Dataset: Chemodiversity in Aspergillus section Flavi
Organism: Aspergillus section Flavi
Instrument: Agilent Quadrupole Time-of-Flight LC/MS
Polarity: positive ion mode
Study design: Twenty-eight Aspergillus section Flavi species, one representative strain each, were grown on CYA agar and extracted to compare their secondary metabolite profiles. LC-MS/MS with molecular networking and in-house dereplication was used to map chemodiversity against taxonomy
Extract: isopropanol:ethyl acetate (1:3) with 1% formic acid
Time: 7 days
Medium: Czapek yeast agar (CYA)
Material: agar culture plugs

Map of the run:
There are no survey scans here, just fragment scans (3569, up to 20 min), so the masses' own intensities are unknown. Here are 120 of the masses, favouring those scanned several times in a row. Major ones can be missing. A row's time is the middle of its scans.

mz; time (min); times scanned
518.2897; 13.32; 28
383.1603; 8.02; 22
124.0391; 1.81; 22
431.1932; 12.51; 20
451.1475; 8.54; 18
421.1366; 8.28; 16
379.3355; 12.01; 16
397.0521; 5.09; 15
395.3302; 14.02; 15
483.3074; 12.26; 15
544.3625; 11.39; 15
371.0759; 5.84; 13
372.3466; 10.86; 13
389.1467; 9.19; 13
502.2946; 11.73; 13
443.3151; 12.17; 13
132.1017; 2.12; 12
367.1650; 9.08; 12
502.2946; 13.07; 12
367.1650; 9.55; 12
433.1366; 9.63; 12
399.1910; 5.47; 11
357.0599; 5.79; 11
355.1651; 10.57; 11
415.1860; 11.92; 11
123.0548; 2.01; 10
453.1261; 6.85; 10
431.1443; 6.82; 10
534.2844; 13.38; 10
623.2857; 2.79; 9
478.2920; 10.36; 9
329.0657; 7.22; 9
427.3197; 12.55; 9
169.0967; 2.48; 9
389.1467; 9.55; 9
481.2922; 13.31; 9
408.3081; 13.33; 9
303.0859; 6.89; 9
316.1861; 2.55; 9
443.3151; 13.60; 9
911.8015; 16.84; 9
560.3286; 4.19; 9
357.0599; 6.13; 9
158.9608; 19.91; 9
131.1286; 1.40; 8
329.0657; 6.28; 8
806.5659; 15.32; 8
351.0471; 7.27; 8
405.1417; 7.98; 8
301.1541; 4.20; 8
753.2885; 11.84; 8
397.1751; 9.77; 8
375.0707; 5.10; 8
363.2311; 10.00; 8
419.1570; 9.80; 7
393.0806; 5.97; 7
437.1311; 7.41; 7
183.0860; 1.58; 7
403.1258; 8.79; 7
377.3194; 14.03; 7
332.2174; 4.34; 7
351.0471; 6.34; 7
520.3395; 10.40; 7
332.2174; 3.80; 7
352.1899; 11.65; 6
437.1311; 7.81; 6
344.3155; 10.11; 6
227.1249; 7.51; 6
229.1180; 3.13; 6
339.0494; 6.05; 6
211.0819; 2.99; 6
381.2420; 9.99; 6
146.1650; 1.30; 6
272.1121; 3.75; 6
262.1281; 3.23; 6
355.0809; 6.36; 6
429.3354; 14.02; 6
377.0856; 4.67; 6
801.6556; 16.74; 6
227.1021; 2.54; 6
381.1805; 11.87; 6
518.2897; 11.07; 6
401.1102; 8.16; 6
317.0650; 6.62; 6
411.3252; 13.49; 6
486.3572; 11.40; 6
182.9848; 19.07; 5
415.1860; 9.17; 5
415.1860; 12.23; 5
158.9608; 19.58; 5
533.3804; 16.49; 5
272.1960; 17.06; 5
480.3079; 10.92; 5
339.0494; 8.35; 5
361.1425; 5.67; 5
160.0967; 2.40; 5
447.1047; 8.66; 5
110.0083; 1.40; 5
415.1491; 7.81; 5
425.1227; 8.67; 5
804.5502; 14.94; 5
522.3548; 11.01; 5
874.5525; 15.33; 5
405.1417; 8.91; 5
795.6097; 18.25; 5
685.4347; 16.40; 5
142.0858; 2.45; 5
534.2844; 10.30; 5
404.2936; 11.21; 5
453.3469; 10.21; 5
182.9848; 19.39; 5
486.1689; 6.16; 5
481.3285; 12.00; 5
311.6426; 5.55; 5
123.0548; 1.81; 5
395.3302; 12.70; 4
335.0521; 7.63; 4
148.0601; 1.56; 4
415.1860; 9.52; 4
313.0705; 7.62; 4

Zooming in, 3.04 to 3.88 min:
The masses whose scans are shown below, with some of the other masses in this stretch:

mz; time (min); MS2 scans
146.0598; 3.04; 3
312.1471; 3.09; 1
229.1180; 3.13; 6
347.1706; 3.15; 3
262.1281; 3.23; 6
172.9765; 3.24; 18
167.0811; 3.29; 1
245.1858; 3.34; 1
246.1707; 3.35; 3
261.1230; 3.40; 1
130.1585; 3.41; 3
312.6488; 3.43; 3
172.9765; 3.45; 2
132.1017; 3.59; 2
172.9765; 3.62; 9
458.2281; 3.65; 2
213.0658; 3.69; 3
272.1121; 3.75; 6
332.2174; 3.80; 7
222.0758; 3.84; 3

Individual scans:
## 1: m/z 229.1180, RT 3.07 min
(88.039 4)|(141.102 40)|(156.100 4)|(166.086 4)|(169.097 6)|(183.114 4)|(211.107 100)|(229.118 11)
C10H17N2O4+; most likely C10H16N2O4 as [M+H]+. No structure assigned.
Candidates for C10H16N2O4 [M+H]+, with the chance of each:
  CC(C)CC1NC(=O)C(CC(=O)O)NC1=O, p=0.21
  2-(5-butan-2-yl-3,6-dioxopiperazin-2-yl)acetic acid, CCC(C)C1NC(=O)C(CC(=O)O)NC1=O (in silico), p=0.04
  something else, p=0.75
Fragment ions:
  229.118: precursor
  211.107: C10H15N2O3+ (H2O lost)
  169.097: C8H13N2O2+ (C2H4O2 lost)
  141.102: C7H13N2O+ (C3H4O3 lost)

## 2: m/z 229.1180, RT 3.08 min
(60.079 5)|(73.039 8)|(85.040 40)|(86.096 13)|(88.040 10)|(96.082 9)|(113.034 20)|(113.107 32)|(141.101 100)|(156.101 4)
C10H17N2O4+; most likely C10H16N2O4 as [M+H]+. No structure assigned. Likely class: Carboxylic acids and derivatives.
Candidates for C10H16N2O4 [M+H]+, with the chance of each:
  2-(5-butan-2-yl-3,6-dioxopiperazin-2-yl)acetic acid, CCC(C)C1NC(=O)C(CC(=O)O)NC1=O (in silico), p=0.10
  CC(C)CC1NC(=O)C(CC(=O)O)NC1=O, p=0.09
  something else, p=0.81
Fragment ions:
  141.101: C7H13N2O+ (C3H4O3 lost)
  113.107: C6H13N2+
  113.034: C4H5N2O2+
  88.040: C3H6NO2+
  86.096: C5H12N+
  85.040: C3H5N2O+
  73.039: C2H5N2O+

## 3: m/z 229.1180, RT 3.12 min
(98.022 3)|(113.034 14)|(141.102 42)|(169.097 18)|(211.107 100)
C10H17N2O4+; most likely C10H16N2O4 as [M+H]+. No structure assigned.
Candidates for C10H16N2O4 [M+H]+, with the chance of each:
  CC(C)CC1NC(=O)C(CC(=O)O)NC1=O, p=0.21
  2-(5-butan-2-yl-3,6-dioxopiperazin-2-yl)acetic acid, CCC(C)C1NC(=O)C(CC(=O)O)NC1=O (in silico), p=0.04
  something else, p=0.75
Fragment ions:
  211.107: C10H15N2O3+ (H2O lost)
  169.097: C8H13N2O2+ (C2H4O2 lost)
  141.102: C7H13N2O+ (C3H4O3 lost)
  113.034: C4H5N2O2+

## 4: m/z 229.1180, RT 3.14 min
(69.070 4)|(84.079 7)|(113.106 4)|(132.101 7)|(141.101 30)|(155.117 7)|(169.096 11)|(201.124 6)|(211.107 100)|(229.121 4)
C10H17N2O4+; most likely C10H16N2O4 as [M+H]+. No structure assigned. Likely class: Carboxylic acids and derivatives.
Candidates for C10H16N2O4 [M+H]+, with the chance of each:
  CC(C)CC1NC(=O)C(CC(=O)O)NC1=O, p=0.21
  2-(5-butan-2-yl-3,6-dioxopiperazin-2-yl)acetic acid, CCC(C)C1NC(=O)C(CC(=O)O)NC1=O (in silico), p=0.04
  something else, p=0.75
Fragment ions:
  211.107: C10H15N2O3+ (H2O lost)
  169.096: C8H13N2O2+ (C2H4O2 lost)
  155.117: C8H15N2O+ (C2H2O3 lost)
  141.101: C7H13N2O+ (C3H4O3 lost)
  132.101: C6H14NO2+ (C4H3NO2 lost)
  69.070: C5H9+

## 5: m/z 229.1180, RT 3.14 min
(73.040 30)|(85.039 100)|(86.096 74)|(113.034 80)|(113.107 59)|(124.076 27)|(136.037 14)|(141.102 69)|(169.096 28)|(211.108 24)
C10H17N2O4+; most likely C10H16N2O4 as [M+H]+. No structure assigned. Likely class: Carboxylic acids and derivatives.
Candidates for C10H16N2O4 [M+H]+, with the chance of each:
  2-(5-butan-2-yl-3,6-dioxopiperazin-2-yl)acetic acid, CCC(C)C1NC(=O)C(CC(=O)O)NC1=O (in silico), p=0.10
  CC(C)CC1NC(=O)C(CC(=O)O)NC1=O, p=0.09
  something else, p=0.81
Fragment ions:
  169.096: C8H13N2O2+ (C2H4O2 lost)
  141.102: C7H13N2O+ (C3H4O3 lost)
  124.076: C7H10NO+
  113.107: C6H13N2+
  113.034: C4H5N2O2+
  86.096: C5H12N+
  85.039: C3H5N2O+
  73.040: C2H5N2O+

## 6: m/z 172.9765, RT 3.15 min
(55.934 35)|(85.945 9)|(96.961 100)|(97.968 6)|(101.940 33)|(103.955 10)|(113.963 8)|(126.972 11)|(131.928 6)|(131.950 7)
Likely inorganic or metal-containing ion.

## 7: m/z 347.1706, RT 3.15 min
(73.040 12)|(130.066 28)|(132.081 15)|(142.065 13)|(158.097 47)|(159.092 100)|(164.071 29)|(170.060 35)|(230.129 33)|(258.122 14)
C17H23N4O4+; most likely C17H22N4O4 as [M+H]+. No structure assigned.
Candidates for C17H22N4O4 [M+H]+, with the chance of each:
  CC(NC(=O)C(C)NC(=O)C(N)Cc1c[nH]c2ccccc12)C(=O)O, p=0.21
  CC(N)C(=O)NC(Cc1c[nH]c2ccccc12)C(=O)NC(C)C(=O)O, p=0.16
  something else, p=0.63
Fragment ions:
  258.122: C14H16N3O2+ (C3H7NO2 lost)
  230.129: C13H16N3O+
  170.060: C11H8NO+
  164.071: C9H10NO2+
  159.092: C10H11N2+
  158.097: C11H12N+
  142.065: C10H8N+
  132.081: C9H10N+
  130.066: C9H8N+
  73.040: C2H5N2O+

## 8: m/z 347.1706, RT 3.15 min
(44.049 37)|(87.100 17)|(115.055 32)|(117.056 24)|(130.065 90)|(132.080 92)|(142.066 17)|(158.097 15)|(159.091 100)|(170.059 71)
C17H23N4O4+; most likely C17H22N4O4 as [M+H]+. No structure assigned.
Candidates for C17H22N4O4 [M+H]+, with the chance of each:
  CC(N)C(=O)NC(Cc1c[nH]c2ccccc12)C(=O)NC(C)C(=O)O, p=0.14
  CC(NC(=O)C(C)NC(=O)C(N)Cc1c[nH]c2ccccc12)C(=O)O, p=0.14
  CC(C)(NC(=O)C(N)Cc1c[nH]c2ccccc12)C(=O)NCC(=O)O (in silico), p=0.03
  something else, p=0.69
Fragment ions:
  170.059: C11H8NO+
  159.091: C10H11N2+
  142.066: C10H8N+
  132.080: C9H10N+
  130.065: C9H8N+
  117.056: C8H7N+•
  115.055: C9H7+
  44.049: C2H6N+

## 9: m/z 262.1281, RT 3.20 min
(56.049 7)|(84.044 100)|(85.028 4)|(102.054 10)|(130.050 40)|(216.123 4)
C11H20NO6+; most likely C11H19NO6 as [M+H]+. No structure assigned.
Fragment ions:
  216.123: C10H18NO4+ (CH2O2 lost)
  130.050: C5H8NO3+
  102.054: C4H8NO2+
  85.028: C4H5O2+
  84.044: C4H6NO+
  56.049: C3H6N+

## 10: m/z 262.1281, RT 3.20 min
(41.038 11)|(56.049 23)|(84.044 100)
C11H20NO6+; most likely C11H19NO6 as [M+H]+. No structure assigned.
Fragment ions:
  84.044: C4H6NO+
  56.049: C3H6N+
  41.038: C3H5+

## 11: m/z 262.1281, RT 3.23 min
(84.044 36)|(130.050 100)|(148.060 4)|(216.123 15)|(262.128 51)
C11H20NO6+; most likely C11H19NO6 as [M+H]+. No structure assigned.
Fragment ions:
  262.128: precursor
  216.123: C10H18NO4+ (CH2O2 lost)
  130.050: C5H8NO3+
  84.044: C4H6NO+

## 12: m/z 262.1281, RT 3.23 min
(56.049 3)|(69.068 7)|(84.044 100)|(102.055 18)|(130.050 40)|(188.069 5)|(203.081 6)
C11H20NO6+; most likely C11H19NO6 as [M+H]+. No structure assigned.
Candidates for C11H19NO6 [M+H]+, with the chance of each:
  CC(C)CC(O)C(=O)NC(CCC(=O)O)C(=O)O, p=0.13
  O=C(O)CCC(NC(=O)CCCCCO)C(=O)O (in silico), p=0.09
  something else, p=0.78
Fragment ions:
  130.050: C5H8NO3+
  102.055: C4H8NO2+
  84.044: C4H6NO+

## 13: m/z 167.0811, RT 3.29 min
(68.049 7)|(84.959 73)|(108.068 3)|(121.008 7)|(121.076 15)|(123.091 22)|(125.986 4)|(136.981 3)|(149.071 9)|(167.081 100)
C8H11N2O2+; most likely C8H10N2O2 as [M+H]+. No structure assigned.

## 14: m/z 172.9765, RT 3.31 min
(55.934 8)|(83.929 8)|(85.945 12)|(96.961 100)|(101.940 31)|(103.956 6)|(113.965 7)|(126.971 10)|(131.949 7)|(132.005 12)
Likely inorganic or metal-containing ion.

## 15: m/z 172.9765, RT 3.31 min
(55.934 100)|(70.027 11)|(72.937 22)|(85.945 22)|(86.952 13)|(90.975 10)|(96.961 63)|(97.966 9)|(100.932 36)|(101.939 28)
Likely inorganic or metal-containing ion.

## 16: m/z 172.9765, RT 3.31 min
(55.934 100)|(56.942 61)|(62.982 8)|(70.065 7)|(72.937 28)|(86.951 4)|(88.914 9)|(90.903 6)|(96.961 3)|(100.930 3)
Likely inorganic or metal-containing ion.

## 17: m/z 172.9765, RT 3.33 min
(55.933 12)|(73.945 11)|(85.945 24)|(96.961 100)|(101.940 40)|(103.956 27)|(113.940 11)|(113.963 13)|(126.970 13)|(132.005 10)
Likely inorganic or metal-containing ion.

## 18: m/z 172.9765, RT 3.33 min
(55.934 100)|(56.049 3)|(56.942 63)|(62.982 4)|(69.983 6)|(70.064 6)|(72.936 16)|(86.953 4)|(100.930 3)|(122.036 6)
Likely inorganic or metal-containing ion.

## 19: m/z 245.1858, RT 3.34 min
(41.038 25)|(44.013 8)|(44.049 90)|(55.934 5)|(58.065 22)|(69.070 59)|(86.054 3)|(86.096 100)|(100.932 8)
C12H25N2O3+; most likely C12H24N2O3 as [M+H]+. No structure assigned. Likely class: Carboxylic acids and derivatives.
Fragment ions:
  86.096: C5H12N+
  69.070: C5H9+
  58.065: C3H8N+
  44.049: C2H6N+
  44.013: CH2NO+
  41.038: C3H5+

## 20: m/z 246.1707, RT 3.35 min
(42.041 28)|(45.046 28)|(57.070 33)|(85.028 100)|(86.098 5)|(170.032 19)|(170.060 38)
Best ion formula, uncertain: C12H24NO4+. This scan alone may not settle the call.
Fragment ions:
  85.028: C4H5O2+
  57.070: C4H9+

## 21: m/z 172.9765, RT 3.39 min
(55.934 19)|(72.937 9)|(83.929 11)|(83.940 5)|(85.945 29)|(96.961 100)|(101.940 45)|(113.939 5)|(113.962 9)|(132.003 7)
Likely inorganic or metal-containing ion.

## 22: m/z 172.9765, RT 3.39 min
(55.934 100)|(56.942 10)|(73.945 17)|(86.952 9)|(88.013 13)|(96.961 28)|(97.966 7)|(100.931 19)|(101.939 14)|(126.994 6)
Likely inorganic or metal-containing ion.

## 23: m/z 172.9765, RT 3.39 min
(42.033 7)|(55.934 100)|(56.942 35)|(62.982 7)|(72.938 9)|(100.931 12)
Likely inorganic or metal-containing ion.

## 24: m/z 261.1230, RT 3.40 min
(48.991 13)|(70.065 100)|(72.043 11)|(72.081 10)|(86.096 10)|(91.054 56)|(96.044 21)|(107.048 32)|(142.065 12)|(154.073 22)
Likely cyclo(tyrosyl-prolyl), O=C1NC(Cc2ccc(O)cc2)C(=O)N2CCCC12 or a close isomer (C14H16N2O3, [M+H]+).
Fragment ions:
  154.073: C7H10N2O2+•
  142.065: C10H8N+
  107.048: C7H7O+
  96.044: C5H6NO+
  91.054: C7H7+
  86.096: C5H12N+
  72.081: C4H10N+
  72.043: C3H6NO+
  70.065: C4H8N+

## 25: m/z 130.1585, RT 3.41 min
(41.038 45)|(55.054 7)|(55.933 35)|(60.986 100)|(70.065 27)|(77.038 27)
Best ion formula, uncertain: C8H20N+. Much of the strong signal is not assigned to this ion.

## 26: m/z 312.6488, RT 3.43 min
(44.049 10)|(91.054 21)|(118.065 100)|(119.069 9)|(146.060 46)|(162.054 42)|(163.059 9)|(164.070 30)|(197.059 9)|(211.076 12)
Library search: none. Formula: undetermined. Low-mass fragments fit 91.054 C7H7+, 44.049 C2H6N+. Commonly read as 91.054 (benzyl or tropylium), though other structures fit.

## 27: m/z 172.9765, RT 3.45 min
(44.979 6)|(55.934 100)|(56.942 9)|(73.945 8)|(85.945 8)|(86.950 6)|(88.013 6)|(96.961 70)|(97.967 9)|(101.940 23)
Likely inorganic or metal-containing ion.

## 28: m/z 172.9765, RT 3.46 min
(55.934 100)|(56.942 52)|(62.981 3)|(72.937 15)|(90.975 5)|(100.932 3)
Likely inorganic or metal-containing ion.

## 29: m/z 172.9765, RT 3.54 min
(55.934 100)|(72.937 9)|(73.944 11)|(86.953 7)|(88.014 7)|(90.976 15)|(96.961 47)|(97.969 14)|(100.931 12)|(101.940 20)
Likely inorganic or metal-containing ion.

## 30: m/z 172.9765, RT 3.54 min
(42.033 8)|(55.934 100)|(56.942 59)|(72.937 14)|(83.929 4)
Likely inorganic or metal-containing ion.

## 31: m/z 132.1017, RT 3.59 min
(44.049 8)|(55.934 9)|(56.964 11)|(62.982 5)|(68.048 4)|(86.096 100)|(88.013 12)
C6H14NO2+; most likely C6H13NO2 as [M+H]+. No structure assigned.
Candidates for C6H13NO2 [M+H]+, with the chance of each:
  Leucine, CC(C)CC(N)C(=O)O, p=0.33
  Isoleucine, CCC(C)C(N)C(=O)O, p=0.04
  something else, p=0.63
Fragment ions:
  86.096: C5H12N+ (CH2O2 lost)
  68.048: C4H6N+
  44.049: C2H6N+ (C4H8O2 lost)

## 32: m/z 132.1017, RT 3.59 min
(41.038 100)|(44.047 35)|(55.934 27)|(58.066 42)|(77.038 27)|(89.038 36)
Composition C6H14NO2+; not identified further.

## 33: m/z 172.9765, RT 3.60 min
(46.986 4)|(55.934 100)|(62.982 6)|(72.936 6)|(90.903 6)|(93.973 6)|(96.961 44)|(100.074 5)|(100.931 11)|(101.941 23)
Likely inorganic or metal-containing ion.

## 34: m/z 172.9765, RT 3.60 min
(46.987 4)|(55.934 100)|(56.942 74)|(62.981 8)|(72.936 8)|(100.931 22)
Likely inorganic or metal-containing ion.

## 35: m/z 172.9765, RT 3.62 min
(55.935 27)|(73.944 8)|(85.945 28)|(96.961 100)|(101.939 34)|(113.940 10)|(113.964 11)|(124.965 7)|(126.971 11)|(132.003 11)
Likely inorganic or metal-containing ion.

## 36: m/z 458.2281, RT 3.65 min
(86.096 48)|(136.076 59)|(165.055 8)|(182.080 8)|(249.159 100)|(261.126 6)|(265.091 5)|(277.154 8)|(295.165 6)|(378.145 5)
C24H32N3O6+; most likely C24H31N3O6 as [M+H]+. No structure assigned. Likely class: Polypeptides.
Candidates for C24H31N3O6 [M+H]+, with the chance of each:
  Tyr-Leu-Tyr, CC(C)CC(NC(=O)C(N)Cc1ccc(O)cc1)C(=O)NC(Cc1ccc(O)cc1)C(=O)O, p=0.45
  something else, p=0.55
Fragment ions:
  295.165: C15H23N2O4+
  277.154: C15H21N2O3+
  249.159: C14H21N2O2+
  182.080: C9H12NO3+
  165.055: C9H9O3+
  136.076: C8H10NO+
  86.096: C5H12N+

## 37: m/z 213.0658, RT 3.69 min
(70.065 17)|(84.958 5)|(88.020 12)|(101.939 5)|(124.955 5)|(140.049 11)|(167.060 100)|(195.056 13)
C12H9N2O2+; most likely C12H8N2O2 as [M+H]+. No structure assigned.
Candidates for C12H8N2O2 [M+H]+, with the chance of each:
  9H-pyrido[3,4-b]indole-3-carboxylic acid, O=C(O)c1cc2c(cn1)[nH]c1ccccc12, p=0.07
  2-hydroxy-2H-phenazin-1-one, O=C1c2nc3ccccc3nc2C=CC1O, p=0.05
  something else, p=0.88
Fragment ions:
  167.060: C11H7N2+ (CH2O2 lost)
  140.049: C10H6N+ (C2H3NO2 lost)

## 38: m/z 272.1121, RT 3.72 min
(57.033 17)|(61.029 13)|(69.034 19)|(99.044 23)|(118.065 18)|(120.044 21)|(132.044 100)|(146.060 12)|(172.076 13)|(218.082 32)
Likely O=C(O)c1ccccc1NCC(O)C(O)C(O)CO (C12H17NO6, [M+H]+). Likely class: Benzene and substituted derivatives.
Candidates for C12H17NO6 [M+H]+, with the chance of each:
  O=C(O)c1ccccc1NCC(O)C(O)C(O)CO, p=0.72
  something else, p=0.28
Fragment ions:
  172.076: C11H10NO+
  146.060: C9H8NO+
  132.044: C8H6NO+
  120.044: C7H6NO+
  118.065: C8H8N+
  99.044: C5H7O2+
  69.034: C4H5O+
  61.029: C2H5O2+
  57.033: C3H5O+

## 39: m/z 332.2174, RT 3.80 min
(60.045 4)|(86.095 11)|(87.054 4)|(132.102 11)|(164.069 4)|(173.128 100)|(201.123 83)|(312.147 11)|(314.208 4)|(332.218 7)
C15H30N3O5+; most likely C15H29N3O5 as [M+H]+. No structure assigned.
Candidates for C15H29N3O5 [M+H]+, with the chance of each:
  Ser-Ile-Ile, CCC(C)C(NC(=O)C(NC(=O)C(N)CO)C(C)CC)C(=O)O, p=0.16
  Ser-Ile-Leu, CCC(C)C(NC(=O)C(N)CO)C(=O)NC(CC(C)C)C(=O)O, p=0.10
  Ser-Leu-Leu, CC(C)CC(NC(=O)C(CC(C)C)NC(=O)C(N)CO)C(=O)O, p=0.04
  Ser-Leu-Ile, CCC(C)C(NC(=O)C(CC(C)C)NC(=O)C(N)CO)C(=O)O, p=0.04
  something else, p=0.66
Fragment ions:
  332.218: precursor
  201.123: C9H17N2O3+
  173.128: C8H17N2O2+
  132.102: C6H14NO2+
  87.054: C3H7N2O+
  86.095: C5H12N+

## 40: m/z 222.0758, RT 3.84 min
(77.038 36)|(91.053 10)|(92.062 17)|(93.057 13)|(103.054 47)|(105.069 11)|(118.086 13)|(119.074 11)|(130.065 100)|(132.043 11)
C11H12NO4+; most likely C11H11NO4 as [M+H]+. No structure assigned.
Candidates for C11H11NO4 [M+H]+, with the chance of each:
  1,2,3,4-tetrahydroquinoline-2,4-dicarboxylic acid, O=C(O)C1CC(C(=O)O)c2ccccc2N1, p=0.06
  O=C(O)C(O)CC1C(=O)Nc2ccccc21 (in silico), p=0.04
  something else, p=0.90
Fragment ions:
  130.065: C9H8N+ (C2H4O4 lost)
  103.054: C8H7+
  93.057: C6H7N+•
  92.062: C7H8+•
  77.038: C6H5+

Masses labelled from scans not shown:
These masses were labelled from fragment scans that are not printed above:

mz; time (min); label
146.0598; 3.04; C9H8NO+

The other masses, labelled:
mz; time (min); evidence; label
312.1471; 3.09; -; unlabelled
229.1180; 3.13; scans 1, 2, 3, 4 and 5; probably C10H16N2O4 [M+H]+
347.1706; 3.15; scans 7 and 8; probably C17H22N4O4 [M+H]+
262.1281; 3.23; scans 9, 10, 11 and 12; probably C11H19NO6 [M+H]+
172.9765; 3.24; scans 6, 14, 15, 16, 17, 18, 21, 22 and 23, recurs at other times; probably an inorganic or metal-containing ion (perhaps background, or a peak's tail)
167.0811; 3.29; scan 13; probably C8H10N2O2 [M+H]+
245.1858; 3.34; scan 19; probably C12H24N2O3 [M+H]+
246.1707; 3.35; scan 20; tentatively C12H24NO4+
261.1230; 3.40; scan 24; likely cyclo(tyrosyl-prolyl) or an isomer, C14H16N2O3 [M+H]+
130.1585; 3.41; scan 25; tentatively C8H20N+ (the spectrum may be mixed)
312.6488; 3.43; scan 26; unlabelled
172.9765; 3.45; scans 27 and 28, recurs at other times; probably an inorganic or metal-containing ion (perhaps background, or a peak's tail)
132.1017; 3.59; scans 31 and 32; probably C6H13NO2 [M+H]+
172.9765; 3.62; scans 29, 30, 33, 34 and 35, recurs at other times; probably an inorganic or metal-containing ion (perhaps background, or a peak's tail)
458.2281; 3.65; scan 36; probably C24H31N3O6 [M+H]+
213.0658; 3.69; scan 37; probably C12H8N2O2 [M+H]+
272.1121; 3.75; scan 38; likely O=C(O)c1ccccc1NCC(O)C(O)C(O)CO, C12H17NO6 [M+H]+
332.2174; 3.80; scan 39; probably C15H29N3O5 [M+H]+
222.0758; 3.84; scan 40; probably C11H11NO4 [M+H]+